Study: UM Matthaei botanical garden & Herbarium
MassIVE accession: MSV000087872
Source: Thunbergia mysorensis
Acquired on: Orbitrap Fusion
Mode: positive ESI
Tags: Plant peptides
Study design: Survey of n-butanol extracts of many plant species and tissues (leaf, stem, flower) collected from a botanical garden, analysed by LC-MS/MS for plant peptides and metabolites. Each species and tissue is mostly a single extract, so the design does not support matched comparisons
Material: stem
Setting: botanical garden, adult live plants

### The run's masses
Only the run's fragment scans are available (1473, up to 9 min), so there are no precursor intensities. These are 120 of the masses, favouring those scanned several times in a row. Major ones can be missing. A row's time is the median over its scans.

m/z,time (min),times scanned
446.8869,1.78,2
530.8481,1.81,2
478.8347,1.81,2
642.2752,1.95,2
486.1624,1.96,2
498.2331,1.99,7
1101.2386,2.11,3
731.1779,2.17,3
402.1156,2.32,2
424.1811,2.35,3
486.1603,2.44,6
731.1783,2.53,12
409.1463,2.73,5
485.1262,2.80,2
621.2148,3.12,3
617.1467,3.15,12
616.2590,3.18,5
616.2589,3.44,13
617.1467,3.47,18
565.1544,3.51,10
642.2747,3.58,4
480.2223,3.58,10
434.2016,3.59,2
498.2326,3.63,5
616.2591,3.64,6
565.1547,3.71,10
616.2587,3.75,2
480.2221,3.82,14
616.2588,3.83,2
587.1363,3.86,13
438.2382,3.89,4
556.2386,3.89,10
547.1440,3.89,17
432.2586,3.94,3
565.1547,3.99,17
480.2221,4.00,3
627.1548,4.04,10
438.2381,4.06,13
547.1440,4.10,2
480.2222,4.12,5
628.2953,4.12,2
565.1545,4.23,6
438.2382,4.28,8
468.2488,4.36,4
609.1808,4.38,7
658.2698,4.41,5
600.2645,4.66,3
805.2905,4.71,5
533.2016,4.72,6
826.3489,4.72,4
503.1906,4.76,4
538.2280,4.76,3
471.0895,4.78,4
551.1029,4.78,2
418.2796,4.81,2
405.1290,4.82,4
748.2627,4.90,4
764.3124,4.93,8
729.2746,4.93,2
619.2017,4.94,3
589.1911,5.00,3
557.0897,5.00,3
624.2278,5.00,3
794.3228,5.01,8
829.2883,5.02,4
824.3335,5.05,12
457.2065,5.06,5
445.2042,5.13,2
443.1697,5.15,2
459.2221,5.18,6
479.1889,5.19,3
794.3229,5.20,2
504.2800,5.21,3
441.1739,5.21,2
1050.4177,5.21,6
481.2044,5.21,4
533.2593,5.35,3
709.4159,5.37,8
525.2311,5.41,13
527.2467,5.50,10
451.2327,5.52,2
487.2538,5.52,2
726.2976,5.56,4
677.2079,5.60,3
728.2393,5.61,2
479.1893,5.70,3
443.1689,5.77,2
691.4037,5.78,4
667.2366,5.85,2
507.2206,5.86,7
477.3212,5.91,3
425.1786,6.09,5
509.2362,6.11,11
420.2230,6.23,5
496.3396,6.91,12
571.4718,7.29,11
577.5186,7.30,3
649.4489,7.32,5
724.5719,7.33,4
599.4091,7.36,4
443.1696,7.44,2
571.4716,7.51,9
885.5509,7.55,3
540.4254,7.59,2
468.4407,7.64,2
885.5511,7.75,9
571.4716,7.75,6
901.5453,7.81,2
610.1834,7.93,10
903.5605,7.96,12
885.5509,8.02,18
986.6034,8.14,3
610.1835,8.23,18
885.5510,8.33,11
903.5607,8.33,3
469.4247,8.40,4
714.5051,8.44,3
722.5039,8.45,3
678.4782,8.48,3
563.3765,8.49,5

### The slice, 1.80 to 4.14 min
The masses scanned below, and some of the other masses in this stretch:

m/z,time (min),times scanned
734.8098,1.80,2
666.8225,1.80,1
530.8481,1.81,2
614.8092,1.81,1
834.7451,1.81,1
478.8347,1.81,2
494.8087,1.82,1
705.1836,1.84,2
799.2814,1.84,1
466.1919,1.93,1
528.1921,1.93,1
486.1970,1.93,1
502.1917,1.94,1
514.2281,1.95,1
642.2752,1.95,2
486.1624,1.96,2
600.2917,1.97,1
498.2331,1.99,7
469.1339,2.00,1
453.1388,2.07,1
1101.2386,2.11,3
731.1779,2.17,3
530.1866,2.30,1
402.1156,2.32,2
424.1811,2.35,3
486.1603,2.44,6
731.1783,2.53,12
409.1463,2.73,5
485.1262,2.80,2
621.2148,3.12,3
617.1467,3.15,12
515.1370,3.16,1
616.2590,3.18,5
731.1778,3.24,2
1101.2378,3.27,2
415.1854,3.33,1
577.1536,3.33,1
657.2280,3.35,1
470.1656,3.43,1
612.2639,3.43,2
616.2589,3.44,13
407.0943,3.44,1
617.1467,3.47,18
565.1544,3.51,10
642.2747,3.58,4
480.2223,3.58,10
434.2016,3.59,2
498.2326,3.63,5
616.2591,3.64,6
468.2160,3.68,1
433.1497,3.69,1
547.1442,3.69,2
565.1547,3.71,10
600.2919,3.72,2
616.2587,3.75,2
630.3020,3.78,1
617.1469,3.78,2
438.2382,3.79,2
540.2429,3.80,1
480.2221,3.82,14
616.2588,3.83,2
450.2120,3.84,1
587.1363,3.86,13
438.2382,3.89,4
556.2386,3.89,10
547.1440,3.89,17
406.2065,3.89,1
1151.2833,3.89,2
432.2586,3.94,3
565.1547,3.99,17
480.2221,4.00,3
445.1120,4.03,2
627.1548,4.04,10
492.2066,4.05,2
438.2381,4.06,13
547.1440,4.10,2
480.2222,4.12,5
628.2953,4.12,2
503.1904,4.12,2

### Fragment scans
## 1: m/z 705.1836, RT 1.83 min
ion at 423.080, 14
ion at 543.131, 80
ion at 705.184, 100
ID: C27H38NaO20+; most likely C27H38O20 as [M+Na]+. No structure assigned. This scan alone may not settle the call.
Annotated peaks: 543.131 C21H28NaO15+ | 705.184 precursor

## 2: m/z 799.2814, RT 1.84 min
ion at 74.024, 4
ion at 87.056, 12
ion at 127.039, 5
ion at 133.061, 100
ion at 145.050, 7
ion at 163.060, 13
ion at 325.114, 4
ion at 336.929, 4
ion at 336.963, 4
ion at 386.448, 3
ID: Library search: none. Formula: undetermined. Low-mass fragments fit 145.050 C6H9O4+, 87.056 C3H7N2O+.

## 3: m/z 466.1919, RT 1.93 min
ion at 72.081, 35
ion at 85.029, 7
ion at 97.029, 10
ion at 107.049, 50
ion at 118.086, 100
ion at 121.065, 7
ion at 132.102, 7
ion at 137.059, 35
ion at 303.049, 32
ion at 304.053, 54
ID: Ion formula probably C19H32NO12+.
Annotated peaks: 85.029 C4H5O2+ | 97.029 C5H5O2+ | 107.049 C7H7O+ | 121.065 C8H9O+ | 137.059 C8H9O2+

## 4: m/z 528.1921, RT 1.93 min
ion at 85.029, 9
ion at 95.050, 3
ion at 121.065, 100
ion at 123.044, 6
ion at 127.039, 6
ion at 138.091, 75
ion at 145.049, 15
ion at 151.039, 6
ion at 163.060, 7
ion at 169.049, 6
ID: Ion formula probably C20H34NO15+. This ion alone may not settle the call.
Annotated peaks: 85.029 C4H5O2+ | 121.065 C8H9O+ | 123.044 C7H7O2+ | 127.039 C6H7O3+ | 138.091 C8H12NO+ | 145.049 C6H9O4+ | 151.039 C8H7O3+ | 163.060 C6H11O5+ | 169.049 C8H9O4+

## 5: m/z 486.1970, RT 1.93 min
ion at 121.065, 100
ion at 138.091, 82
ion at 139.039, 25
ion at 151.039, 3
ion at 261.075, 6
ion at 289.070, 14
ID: C22H32NO11+; most likely C22H31NO11 as [M+H]+. No structure assigned. This scan alone may not settle the call.
Annotated peaks: 121.065 C8H9O+ | 138.091 C8H12NO+ | 139.039 C7H7O3+ | 261.075 C14H13O5+

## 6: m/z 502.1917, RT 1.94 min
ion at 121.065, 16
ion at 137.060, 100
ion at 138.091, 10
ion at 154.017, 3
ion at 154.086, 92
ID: Ion formula probably C22H32NO12+. This ion alone may not settle the call.
Annotated peaks: 121.065 C8H9O+ | 137.060 C8H9O2+ | 138.091 C8H12NO+ | 154.086 C8H12NO2+

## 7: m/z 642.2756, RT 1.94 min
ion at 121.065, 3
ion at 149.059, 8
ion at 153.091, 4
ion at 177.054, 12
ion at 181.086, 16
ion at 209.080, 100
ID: C30H44NO14+; most likely C30H40O14 as [M+NH4]+. No structure assigned.
Annotated peaks: 149.059 C9H9O2+ | 177.054 C10H9O3+ | 181.086 C10H13O3+ | 209.080 C11H13O4+

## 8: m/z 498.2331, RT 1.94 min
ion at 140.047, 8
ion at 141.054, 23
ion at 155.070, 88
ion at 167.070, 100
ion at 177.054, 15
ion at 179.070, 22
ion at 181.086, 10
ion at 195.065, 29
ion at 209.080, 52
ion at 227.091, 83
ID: C24H36NO10+; most likely C24H32O10 as [M+NH4]+. No structure assigned.
Annotated peaks: 141.054 C7H9O3+ | 155.070 C8H11O3+ | 167.070 C9H11O3+ | 177.054 C10H9O3+ | 179.070 C10H11O3+ | 181.086 C10H13O3+ | 195.065 C10H11O4+ | 209.080 C11H13O4+ | 227.091 C11H15O5+

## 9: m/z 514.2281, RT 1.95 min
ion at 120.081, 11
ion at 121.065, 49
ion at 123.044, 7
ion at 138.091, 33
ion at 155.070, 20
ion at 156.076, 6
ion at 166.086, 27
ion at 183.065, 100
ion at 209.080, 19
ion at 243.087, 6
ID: Ion formula probably C24H36NO11+.
Annotated peaks: 121.065 C8H9O+ | 123.044 C7H7O2+ | 155.070 C8H11O3+ | 166.086 C9H12NO2+ | 183.065 C9H11O4+ | 209.080 C11H13O4+ | 243.087 C11H15O6+

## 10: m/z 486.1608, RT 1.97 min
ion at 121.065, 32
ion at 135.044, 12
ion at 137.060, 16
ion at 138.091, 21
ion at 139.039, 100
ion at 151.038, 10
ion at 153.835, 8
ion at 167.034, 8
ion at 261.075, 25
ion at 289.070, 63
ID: Composition C21H28NO12+; not identified further.
Annotated peaks: 121.065 C8H9O+ | 135.044 C8H7O2+ | 137.060 C8H9O2+ | 139.039 C7H7O3+ | 151.038 C8H7O3+ | 167.034 C8H7O4+ | 261.075 C14H13O5+

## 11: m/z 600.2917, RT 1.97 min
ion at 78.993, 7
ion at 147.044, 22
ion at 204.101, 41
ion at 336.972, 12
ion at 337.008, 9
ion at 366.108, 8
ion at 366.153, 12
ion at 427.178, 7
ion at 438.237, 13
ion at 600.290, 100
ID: Ion formula probably C31H42N3O9+.
Annotated peaks: 147.044 C9H7O2+ | 204.101 C12H14NO2+ | 366.108 C19H16N3O5+ | 438.237 C25H32N3O4+ | 600.290 precursor

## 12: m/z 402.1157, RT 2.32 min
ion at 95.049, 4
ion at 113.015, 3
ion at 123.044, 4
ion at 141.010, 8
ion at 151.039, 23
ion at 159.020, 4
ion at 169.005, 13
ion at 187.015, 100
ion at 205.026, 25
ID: [M+NH4]+ of C14H21ClO10; a weak lead is OCC1OC(OC2OC=CC3(O)C(O)C(Cl)C(O)C23)C(O)C(O)C1O or something close to it.
Structure candidates for C14H21ClO10 [M+NH4]+, most likely first: OCC1OC(OC2OC=CC3(O)C(O)C(Cl)C(O)C23)C(O)C(O)C1O (41%) | other (59%)
Annotated peaks: 95.049 C6H7O+ | 141.010 C7H6ClO+ | 151.039 C8H7O3+ | 159.020 C7H8ClO2+ | 169.005 C8H6ClO2+ | 187.015 C8H8ClO3+ | 205.026 C8H10ClO4+

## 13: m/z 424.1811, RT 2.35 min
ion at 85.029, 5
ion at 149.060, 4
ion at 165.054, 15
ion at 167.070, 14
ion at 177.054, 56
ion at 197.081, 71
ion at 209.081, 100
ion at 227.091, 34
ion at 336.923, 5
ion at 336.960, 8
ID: C17H30NO11+; most likely C17H26O11 as [M+NH4]+. No structure assigned.
Structure candidates for C17H26O11 [M+NH4]+, most likely first: COc1cc(C(O)C(O)CO)cc(OC)c1OC1OC(CO)C(O)C(O)C1O (10%) | other (90%)
Annotated peaks: 85.029 C4H5O2+ | 165.054 C9H9O3+ | 167.070 C9H11O3+ | 177.054 C10H9O3+ | 197.081 C10H13O4+ | 209.081 C11H13O4+ | 227.091 C11H15O5+

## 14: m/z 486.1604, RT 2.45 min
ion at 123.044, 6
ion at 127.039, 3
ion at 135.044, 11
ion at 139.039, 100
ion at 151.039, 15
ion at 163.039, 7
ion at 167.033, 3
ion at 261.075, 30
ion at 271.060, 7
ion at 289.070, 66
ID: C21H28NO12+; most likely C21H24O12 as [M+NH4]+. No structure assigned.
Structure candidates for C21H24O12 [M+NH4]+, most likely first: OCC1OC(OC2(O)Cc3c(O)cc(O)cc3OC2c2ccc(O)c(O)c2)C(O)C(O)C1O (43%) | OCC1OC(OC2(c3ccc(O)c(O)c3)Oc3cc(O)cc(O)c3CC2O)C(O)C(O)C1O (12%) | Catechin-4-ol 3-O-glycopyranoside, OCC1OC(OC2C(O)c3c(O)cc(O)cc3OC2c2ccc(O)c(O)c2)C(O)C(O)C1O (3%) | other (42%)
Annotated peaks: 123.044 C7H7O2+ | 135.044 C8H7O2+ | 139.039 C7H7O3+ | 151.039 C8H7O3+ | 163.039 C9H7O3+ | 261.075 C14H13O5+ | 289.070 C15H13O6+

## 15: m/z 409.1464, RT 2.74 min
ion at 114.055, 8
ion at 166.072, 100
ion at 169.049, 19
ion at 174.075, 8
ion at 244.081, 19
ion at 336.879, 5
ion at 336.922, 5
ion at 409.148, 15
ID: Ion formula probably C18H26NaO9+. This scan alone may not settle the call. Much of the strong signal is not assigned to this ion.

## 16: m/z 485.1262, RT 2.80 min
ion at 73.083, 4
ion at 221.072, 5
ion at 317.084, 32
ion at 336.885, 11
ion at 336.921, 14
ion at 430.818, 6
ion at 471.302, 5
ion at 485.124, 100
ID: Ion formula probably C19H26NaO13+.

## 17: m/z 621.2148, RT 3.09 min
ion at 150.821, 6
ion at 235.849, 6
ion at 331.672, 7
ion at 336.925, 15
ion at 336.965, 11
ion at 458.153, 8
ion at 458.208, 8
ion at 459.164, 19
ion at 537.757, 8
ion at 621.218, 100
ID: Ion formula probably C28H38NaO14+.

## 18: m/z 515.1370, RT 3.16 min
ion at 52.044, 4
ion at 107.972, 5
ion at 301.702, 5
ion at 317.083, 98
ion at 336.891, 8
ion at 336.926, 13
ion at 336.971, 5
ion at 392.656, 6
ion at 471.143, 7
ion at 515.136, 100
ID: Ion formula probably C20H28NaO14+.
Annotated peaks: 317.083 C11H18NaO9+ | 515.136 precursor

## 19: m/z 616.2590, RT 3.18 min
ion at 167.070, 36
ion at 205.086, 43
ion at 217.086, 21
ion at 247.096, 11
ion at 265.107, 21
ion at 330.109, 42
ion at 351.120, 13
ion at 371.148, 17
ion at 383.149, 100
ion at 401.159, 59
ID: C28H42NO14+; most likely C28H38O14 as [M+NH4]+. No structure assigned.
Annotated peaks: 167.070 C9H11O3+ | 205.086 C12H13O3+ | 217.086 C13H13O3+ | 247.096 C14H15O4+ | 265.107 C14H17O5+ | 330.109 C18H18O6+•

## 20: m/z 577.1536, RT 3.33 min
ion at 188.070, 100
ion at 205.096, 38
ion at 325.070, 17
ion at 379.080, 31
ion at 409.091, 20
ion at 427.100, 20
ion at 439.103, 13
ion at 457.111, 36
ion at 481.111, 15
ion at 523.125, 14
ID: Composition C27H29O14+; not identified further.

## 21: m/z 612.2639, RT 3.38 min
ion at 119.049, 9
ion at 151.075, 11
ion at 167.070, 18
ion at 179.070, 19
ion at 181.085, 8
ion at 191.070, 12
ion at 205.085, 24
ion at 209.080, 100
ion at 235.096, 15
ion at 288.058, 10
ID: C29H42NO13+; most likely C29H38O13 as [M+NH4]+. No structure assigned.
Annotated peaks: 119.049 C8H7O+ | 151.075 C9H11O2+ | 167.070 C9H11O3+ | 179.070 C10H11O3+ | 181.085 C10H13O3+ | 191.070 C11H11O3+ | 205.085 C12H13O3+ | 209.080 C11H13O4+ | 235.096 C13H15O4+

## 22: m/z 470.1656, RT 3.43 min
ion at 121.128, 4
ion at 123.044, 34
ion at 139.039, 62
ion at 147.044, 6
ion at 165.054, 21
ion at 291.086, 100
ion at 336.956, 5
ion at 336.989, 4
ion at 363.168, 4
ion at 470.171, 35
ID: [M+NH4]+ of C21H24O11; a weak lead is Catechin 7-O-glucopyranoside, OCC1OC(Oc2cc(O)c3c(c2)OC(c2ccc(O)c(O)c2)C(O)C3)C(O)C(O)C1O or something close to it.
Structure candidates for C21H24O11 [M+NH4]+, most likely first: Catechin 7-O-glucopyranoside, OCC1OC(Oc2cc(O)c3c(c2)OC(c2ccc(O)c(O)c2)C(O)C3)C(O)C(O)C1O (38%) | Catechin 3-O-glucose, OCC1OC(OC2Cc3c(O)cc(O)cc3OC2c2ccc(O)c(O)c2)C(O)C(O)C1O (11%) | Catechin-5-O-glucoside, OCC1OC(Oc2cc(O)cc3c2CC(O)C(c2ccc(O)c(O)c2)O3)C(O)C(O)C1O (10%) | Catechin 3'-glucoside, OCC1OC(Oc2cc(C3Oc4cc(O)cc(O)c4CC3O)ccc2O)C(O)C(O)C1O (4%) | Catechin 4'-O-glucopyranoside, OCC1OC(Oc2ccc(C3Oc4cc(O)cc(O)c4CC3O)cc2O)C(O)C(O)C1O (4%) | other (33%)
Annotated peaks: 123.044 C7H7O2+ | 139.039 C7H7O3+ | 147.044 C9H7O2+ | 165.054 C9H9O3+ | 291.086 C15H15O6+ | 470.171 precursor

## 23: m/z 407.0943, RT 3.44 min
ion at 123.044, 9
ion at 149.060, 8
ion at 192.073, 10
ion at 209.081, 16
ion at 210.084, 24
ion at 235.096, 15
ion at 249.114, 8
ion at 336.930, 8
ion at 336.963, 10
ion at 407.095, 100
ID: Ion formula probably C17H20NaO10+. This ion alone may not settle the call.

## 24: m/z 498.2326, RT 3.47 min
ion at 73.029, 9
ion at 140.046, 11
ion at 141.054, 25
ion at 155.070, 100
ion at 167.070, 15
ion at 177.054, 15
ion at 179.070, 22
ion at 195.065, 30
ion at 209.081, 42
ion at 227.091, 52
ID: C24H36NO10+; most likely C24H32O10 as [M+NH4]+. No structure assigned.
Annotated peaks: 73.029 C3H5O2+ | 140.046 C7H8O3+• | 141.054 C7H9O3+ | 155.070 C8H11O3+ | 167.070 C9H11O3+ | 177.054 C10H9O3+ | 179.070 C10H11O3+ | 195.065 C10H11O4+ | 209.081 C11H13O4+ | 227.091 C11H15O5+

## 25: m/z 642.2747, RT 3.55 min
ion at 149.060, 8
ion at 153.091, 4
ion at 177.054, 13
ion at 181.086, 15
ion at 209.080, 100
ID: C30H44NO14+; most likely C30H40O14 as [M+NH4]+. No structure assigned.
Annotated peaks: 149.060 C9H9O2+ | 153.091 C9H13O2+ | 177.054 C10H9O3+ | 181.086 C10H13O3+ | 209.080 C11H13O4+

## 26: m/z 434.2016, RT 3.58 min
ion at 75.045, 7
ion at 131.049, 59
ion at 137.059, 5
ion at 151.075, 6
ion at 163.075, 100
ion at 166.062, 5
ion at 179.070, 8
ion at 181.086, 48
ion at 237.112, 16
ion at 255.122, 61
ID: [M+NH4]+ of C19H28O10; a weak lead is COc1cc(C=CCO)ccc1OC(CO)COC1OC(CO)C(O)C(O)C1O or something close to it.
Structure candidates for C19H28O10 [M+NH4]+, most likely first: COc1cc(C=CCO)ccc1OC(CO)COC1OC(CO)C(O)C(O)C1O (28%) | COc1cc(C=CCOC(CO)COC2OC(CO)C(O)C(O)C2O)ccc1O (13%) | other (59%)
Annotated peaks: 75.045 C3H7O2+ | 131.049 C9H7O+ | 137.059 C8H9O2+ | 151.075 C9H11O2+ | 163.075 C10H11O2+ | 179.070 C10H11O3+ | 181.086 C10H13O3+ | 237.112 C13H17O4+ | 255.122 C13H19O5+

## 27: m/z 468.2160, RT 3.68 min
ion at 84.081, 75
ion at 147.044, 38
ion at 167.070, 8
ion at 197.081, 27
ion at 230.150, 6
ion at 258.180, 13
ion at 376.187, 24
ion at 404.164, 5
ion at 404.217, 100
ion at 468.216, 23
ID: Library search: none. Candidate ion formulas, none certain: C22H34N3O6S+, score 0.29. Low-mass fragments fit 84.081 C5H10N+.

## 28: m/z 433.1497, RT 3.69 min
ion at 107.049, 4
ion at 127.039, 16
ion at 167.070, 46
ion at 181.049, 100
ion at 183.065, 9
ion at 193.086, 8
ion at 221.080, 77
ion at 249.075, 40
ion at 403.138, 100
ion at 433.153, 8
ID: C22H25O9+; most likely C22H24O9 as [M+H]+. No structure assigned.
Structure candidates for C22H24O9 [M+H]+, most likely first: C=C(C(=O)c1cc(OC)c(O)c(OC)c1)C(CO)C(=O)c1cc(OC)c(O)c(OC)c1 (18%) | COc1cc(C2OC(=O)C3C(c4cc(OC)c(O)c(OC)c4)OCC23)cc(OC)c1O (in silico) (9%) | other (73%)
Annotated peaks: 107.049 C7H7O+ | 127.039 C6H7O3+ | 167.070 C9H11O3+ | 181.049 C9H9O4+ | 183.065 C9H11O4+ | 193.086 C11H13O3+ | 221.080 C12H13O4+ | 249.075 C13H13O5+ | 403.138 C21H23O8+ (loss of CH2O) | 433.153 precursor

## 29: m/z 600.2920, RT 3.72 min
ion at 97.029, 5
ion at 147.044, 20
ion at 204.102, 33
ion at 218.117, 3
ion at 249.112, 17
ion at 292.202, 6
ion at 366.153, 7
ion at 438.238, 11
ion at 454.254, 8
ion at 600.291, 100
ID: C31H42N3O9+; most likely C31H41N3O9 as [M+H]+. No structure assigned.
Structure candidates for C31H41N3O9 [M+H]+, most likely first: O=C(C=Cc1ccc(O)cc1)NCCCCNCCCNC(=O)C=Cc1ccc(OC2OC(CO)C(O)C(O)C2O)cc1 (in silico) (7%) | O=C(C=Cc1ccc(OC2OC(CO)C(O)C(O)C2O)cc1)NCCCCNCCCNC(=O)C=Cc1ccc(O)cc1 (in silico) (4%) | other (89%)
Annotated peaks: 97.029 C5H5O2+ | 147.044 C9H7O2+ | 204.102 C12H14NO2+ | 218.117 C13H16NO2+ | 249.112 C14H17O4+ | 292.202 C16H26N3O2+ | 438.238 C25H32N3O4+ | 454.254 C22H36N3O7+ | 600.291 precursor

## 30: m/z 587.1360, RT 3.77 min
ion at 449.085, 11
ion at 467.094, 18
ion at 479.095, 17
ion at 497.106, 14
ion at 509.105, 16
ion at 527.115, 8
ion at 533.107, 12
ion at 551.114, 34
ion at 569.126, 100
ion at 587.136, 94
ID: Formula C26H28O14, ion [M+Na]+. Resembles Schaftoside (c12oc(-c3ccc(O)cc3)cc(=O)c1c(O)c(C1OC(CO)C(O)C(O)C1O)c(O)c2C1OCC(O)C(O)C1O) but not peak for peak; possibly an isomer. The isomer Isoschaftoside (O=c1cc(-c2ccc(O)cc2)oc2c(C3OC(CO)C(O)C(O)C3O)c(O)c(C3OCC(O)C(O)C3O)c(O)c12) fits about as well.
Annotated peaks: 449.085 C22H18NaO9+ | 467.094 C22H20NaO10+ | 479.095 C23H20NaO10+ | 497.106 C23H22NaO11+ (loss of C3H6O3) | 509.105 C24H22NaO11+ (loss of C2H6O3) | 527.115 C24H24NaO12+ (loss of C2H4O2) | 569.126 C26H26NaO13+ (loss of H2O) | 587.136 precursor

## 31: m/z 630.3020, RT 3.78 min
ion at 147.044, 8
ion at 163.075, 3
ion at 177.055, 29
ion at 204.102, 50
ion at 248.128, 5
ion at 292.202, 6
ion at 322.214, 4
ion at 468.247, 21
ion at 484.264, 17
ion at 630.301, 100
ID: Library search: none. Candidate ion formulas, none certain: C28H50NNaO11P+, score 0.09; C32H44N3O10+, score 0.09.

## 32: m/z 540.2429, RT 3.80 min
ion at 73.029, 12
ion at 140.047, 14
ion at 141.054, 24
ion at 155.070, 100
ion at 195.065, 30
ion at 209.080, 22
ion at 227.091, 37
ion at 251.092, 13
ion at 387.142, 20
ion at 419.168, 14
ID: Ion formula probably C26H38NO11+.
Annotated peaks: 73.029 C3H5O2+ | 140.047 C7H8O3+• | 141.054 C7H9O3+ | 155.070 C8H11O3+ | 195.065 C10H11O4+ | 209.080 C11H13O4+ | 227.091 C11H15O5+ | 251.092 C13H15O5+ | 419.168 C22H27O8+

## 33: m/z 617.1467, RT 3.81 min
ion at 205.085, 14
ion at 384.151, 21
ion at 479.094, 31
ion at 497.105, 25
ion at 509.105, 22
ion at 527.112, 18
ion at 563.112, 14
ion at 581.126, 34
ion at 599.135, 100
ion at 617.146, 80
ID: [M+Na]+ of C27H30O15, probably Vicenin 2, O=c1cc(-c2ccc(O)cc2)oc2c(C3OC(CO)C(O)C(O)C3O)c(O)c(C3OC(CO)C(O)C(O)C3O)c(O)c12.
Structure candidates for C27H30O15 [M+Na]+, most likely first: Vicenin 2, O=c1cc(-c2ccc(O)cc2)oc2c(C3OC(CO)C(O)C(O)C3O)c(O)c(C3OC(CO)C(O)C(O)C3O)c(O)c12 (79%) | O=c1c(-c2ccc(O)cc2)coc2c(C3OC(CO)C(O)C(O)C3O)c(O)c(C3OC(CO)C(O)C(O)C3O)c(O)c12 (4%) | other (17%)
Annotated peaks: 205.085 C12H13O3+ | 479.094 C23H20NaO10+ | 497.105 C23H22NaO11+ | 509.105 C24H22NaO11+ | 599.135 C27H28NaO14+ (loss of H2O) | 617.146 precursor

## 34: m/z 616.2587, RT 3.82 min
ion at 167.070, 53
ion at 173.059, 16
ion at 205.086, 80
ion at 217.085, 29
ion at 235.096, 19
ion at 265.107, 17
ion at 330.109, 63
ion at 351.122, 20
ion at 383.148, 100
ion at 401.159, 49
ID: C28H42NO14+; most likely C28H38O14 as [M+NH4]+. No structure assigned. Likely class: Lignan glycosides.
Annotated peaks: 167.070 C9H11O3+ | 173.059 C11H9O2+ | 205.086 C12H13O3+ | 217.085 C13H13O3+ | 235.096 C13H15O4+ | 265.107 C14H17O5+ | 330.109 C18H18O6+•

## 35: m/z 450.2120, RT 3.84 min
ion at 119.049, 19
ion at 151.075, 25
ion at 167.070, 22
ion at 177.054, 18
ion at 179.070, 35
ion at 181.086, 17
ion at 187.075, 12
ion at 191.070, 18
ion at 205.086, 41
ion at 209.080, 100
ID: Composition C23H32NO8+; not identified further.
Annotated peaks: 119.049 C8H7O+ | 151.075 C9H11O2+ | 167.070 C9H11O3+ | 177.054 C10H9O3+ | 179.070 C10H11O3+ | 181.086 C10H13O3+ | 187.075 C12H11O2+ | 191.070 C11H11O3+ | 205.086 C12H13O3+ | 209.080 C11H13O4+

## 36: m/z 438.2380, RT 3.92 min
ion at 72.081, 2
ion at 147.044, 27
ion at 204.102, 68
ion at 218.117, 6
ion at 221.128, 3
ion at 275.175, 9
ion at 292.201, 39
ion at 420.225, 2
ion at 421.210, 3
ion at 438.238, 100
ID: Formula C25H31N3O4, ion [M+H]+. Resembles Dicoumaroyl Spermidine (O=C(C=Cc1ccc(O)cc1)NCCCCNCCCNC(=O)C=Cc1ccc(O)cc1) but not peak for peak; possibly an isomer.
Annotated peaks: 72.081 C4H10N+ | 147.044 C9H7O2+ | 204.102 C12H14NO2+ | 221.128 C12H17N2O2+ | 275.175 C16H23N2O2+ | 292.201 C16H26N3O2+ | 438.238 precursor

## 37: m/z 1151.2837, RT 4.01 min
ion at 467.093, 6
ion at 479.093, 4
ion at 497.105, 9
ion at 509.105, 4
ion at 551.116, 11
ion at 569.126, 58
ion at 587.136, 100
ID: This mass peaks at the same time as that of scan 30, and together they fit one molecule, C26H28O14, as [M+Na]+ there and [2M+Na]+ here. So this ion is probably C52H56NaO28+.

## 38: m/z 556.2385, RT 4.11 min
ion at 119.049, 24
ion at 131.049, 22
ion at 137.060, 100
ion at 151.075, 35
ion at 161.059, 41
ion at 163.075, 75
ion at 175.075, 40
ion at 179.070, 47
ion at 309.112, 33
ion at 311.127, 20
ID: [M+NH4]+ of C26H34O12; a weak lead is COc1cc(C(OC2OC(CO)C(O)C(O)C2O)C(CO)Oc2ccc(C=CCO)cc2OC)ccc1O or something close to it.
Annotated peaks: 119.049 C8H7O+ | 131.049 C9H7O+ | 137.060 C8H9O2+ | 151.075 C9H11O2+ | 161.059 C10H9O2+ | 163.075 C10H11O2+ | 175.075 C11H11O2+ | 179.070 C10H11O3+

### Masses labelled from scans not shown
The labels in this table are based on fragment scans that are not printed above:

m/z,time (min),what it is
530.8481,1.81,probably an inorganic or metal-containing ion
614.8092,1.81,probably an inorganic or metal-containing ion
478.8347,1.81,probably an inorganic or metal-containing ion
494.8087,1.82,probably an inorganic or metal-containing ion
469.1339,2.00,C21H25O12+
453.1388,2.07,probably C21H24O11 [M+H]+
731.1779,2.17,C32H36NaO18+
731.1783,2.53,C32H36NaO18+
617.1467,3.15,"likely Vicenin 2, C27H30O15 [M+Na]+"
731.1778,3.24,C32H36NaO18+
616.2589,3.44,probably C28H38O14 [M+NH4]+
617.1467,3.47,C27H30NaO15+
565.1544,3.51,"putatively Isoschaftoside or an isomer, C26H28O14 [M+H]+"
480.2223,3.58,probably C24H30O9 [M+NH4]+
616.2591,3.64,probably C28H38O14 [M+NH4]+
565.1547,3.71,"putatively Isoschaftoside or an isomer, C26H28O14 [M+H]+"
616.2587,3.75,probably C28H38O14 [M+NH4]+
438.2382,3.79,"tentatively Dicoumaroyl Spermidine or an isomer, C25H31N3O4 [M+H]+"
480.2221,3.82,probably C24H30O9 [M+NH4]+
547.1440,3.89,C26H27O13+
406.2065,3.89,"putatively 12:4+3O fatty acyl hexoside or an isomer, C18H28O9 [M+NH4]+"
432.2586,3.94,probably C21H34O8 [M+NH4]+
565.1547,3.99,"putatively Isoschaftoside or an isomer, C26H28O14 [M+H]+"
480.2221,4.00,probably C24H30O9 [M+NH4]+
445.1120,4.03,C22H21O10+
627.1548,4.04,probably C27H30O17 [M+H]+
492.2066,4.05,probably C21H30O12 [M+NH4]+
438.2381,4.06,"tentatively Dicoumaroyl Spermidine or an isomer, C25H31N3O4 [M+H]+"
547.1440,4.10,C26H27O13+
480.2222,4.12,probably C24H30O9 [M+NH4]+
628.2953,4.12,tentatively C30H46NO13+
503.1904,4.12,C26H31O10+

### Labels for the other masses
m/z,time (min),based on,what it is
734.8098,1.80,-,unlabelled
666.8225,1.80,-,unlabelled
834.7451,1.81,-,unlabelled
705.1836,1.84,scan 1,probably C27H38O20 [M+Na]+
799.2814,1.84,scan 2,unlabelled
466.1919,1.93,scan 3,tentatively C19H32NO12+
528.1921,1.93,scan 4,tentatively C20H34NO15+
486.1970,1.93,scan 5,probably C22H31NO11 [M+H]+
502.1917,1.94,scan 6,tentatively C22H32NO12+
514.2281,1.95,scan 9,tentatively C24H36NO11+
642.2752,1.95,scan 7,probably C30H40O14 [M+NH4]+
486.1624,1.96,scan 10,C21H28NO12+
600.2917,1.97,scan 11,tentatively C31H42N3O9+
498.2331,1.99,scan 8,probably C24H32O10 [M+NH4]+
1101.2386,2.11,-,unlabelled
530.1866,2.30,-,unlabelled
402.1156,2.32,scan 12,"tentatively OCC1OC(OC2OC=CC3(O)C(O)C(Cl)C(O)C23)C(O)C(O)C1O or an isomer, C14H21ClO10 [M+NH4]+"
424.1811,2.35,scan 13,probably C17H26O11 [M+NH4]+
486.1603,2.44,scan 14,probably C21H24O12 [M+NH4]+
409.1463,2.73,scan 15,tentatively C18H26NaO9+ (the spectrum may be mixed)
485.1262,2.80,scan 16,tentatively C19H26NaO13+
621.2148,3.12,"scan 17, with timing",probably [M+Na]+ of the molecule that gives 616.2590 (C28H38O14)
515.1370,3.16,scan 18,tentatively C20H28NaO14+
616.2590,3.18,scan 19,probably C28H38O14 [M+NH4]+
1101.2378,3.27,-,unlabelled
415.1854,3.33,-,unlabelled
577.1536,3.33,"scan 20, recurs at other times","probably C27H29O14+ (perhaps background, or a peak's tail)"
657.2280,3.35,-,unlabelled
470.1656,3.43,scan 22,"tentatively Catechin 7-O-glucopyranoside or an isomer, C21H24O11 [M+NH4]+"
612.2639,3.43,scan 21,probably C29H38O13 [M+NH4]+
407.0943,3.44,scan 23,tentatively C17H20NaO10+
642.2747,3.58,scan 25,probably C30H40O14 [M+NH4]+
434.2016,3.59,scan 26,"tentatively COc1cc(C=CCO)ccc1OC(CO)COC1OC(CO)C(O)C(O)C1O or an isomer, C19H28O10 [M+NH4]+"
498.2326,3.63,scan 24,probably C24H32O10 [M+NH4]+
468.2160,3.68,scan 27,unlabelled
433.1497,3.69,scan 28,probably C22H24O9 [M+H]+
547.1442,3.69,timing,probably [M+H-H2O]+ of the molecule that gives 565.1547 (putatively Isoschaftoside or an isomer)
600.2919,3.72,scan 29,probably C31H41N3O9 [M+H]+
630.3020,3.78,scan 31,unlabelled
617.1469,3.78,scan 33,"likely Vicenin 2, C27H30O15 [M+Na]+"
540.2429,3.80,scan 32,tentatively C26H38NO11+
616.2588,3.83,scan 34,probably C28H38O14 [M+NH4]+
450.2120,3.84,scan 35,C23H32NO8+
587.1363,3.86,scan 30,"tentatively Schaftoside or an isomer, C26H28O14 [M+Na]+"
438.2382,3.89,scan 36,"tentatively Dicoumaroyl Spermidine or an isomer, C25H31N3O4 [M+H]+"
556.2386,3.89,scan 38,"tentatively COc1cc(C(OC2OC(CO)C(O)C(O)C2O)C(CO)Oc2ccc(C=CCO)cc2OC)ccc1O or an isomer, C26H34O12 [M+NH4]+"
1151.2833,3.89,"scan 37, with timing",probably [2M+Na]+ of the molecule that gives 587.1363 (tentatively Schaftoside or an isomer)

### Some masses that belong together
- At 3.18 min, 2 masses probably come from one molecule, C28H38O14: 616.2590 [M+NH4]+ and 621.2148 [M+Na]+.
- At 3.71 min, 2 masses probably come from one molecule, putatively Isoschaftoside or an isomer (C26H28O14): 565.1547 [M+H]+ and 547.1442 [M+H-H2O]+.
- At 3.86 min, 2 masses probably come from one molecule, tentatively Schaftoside or an isomer (C26H28O14): 587.1363 [M+Na]+ and 1151.2833 [2M+Na]+.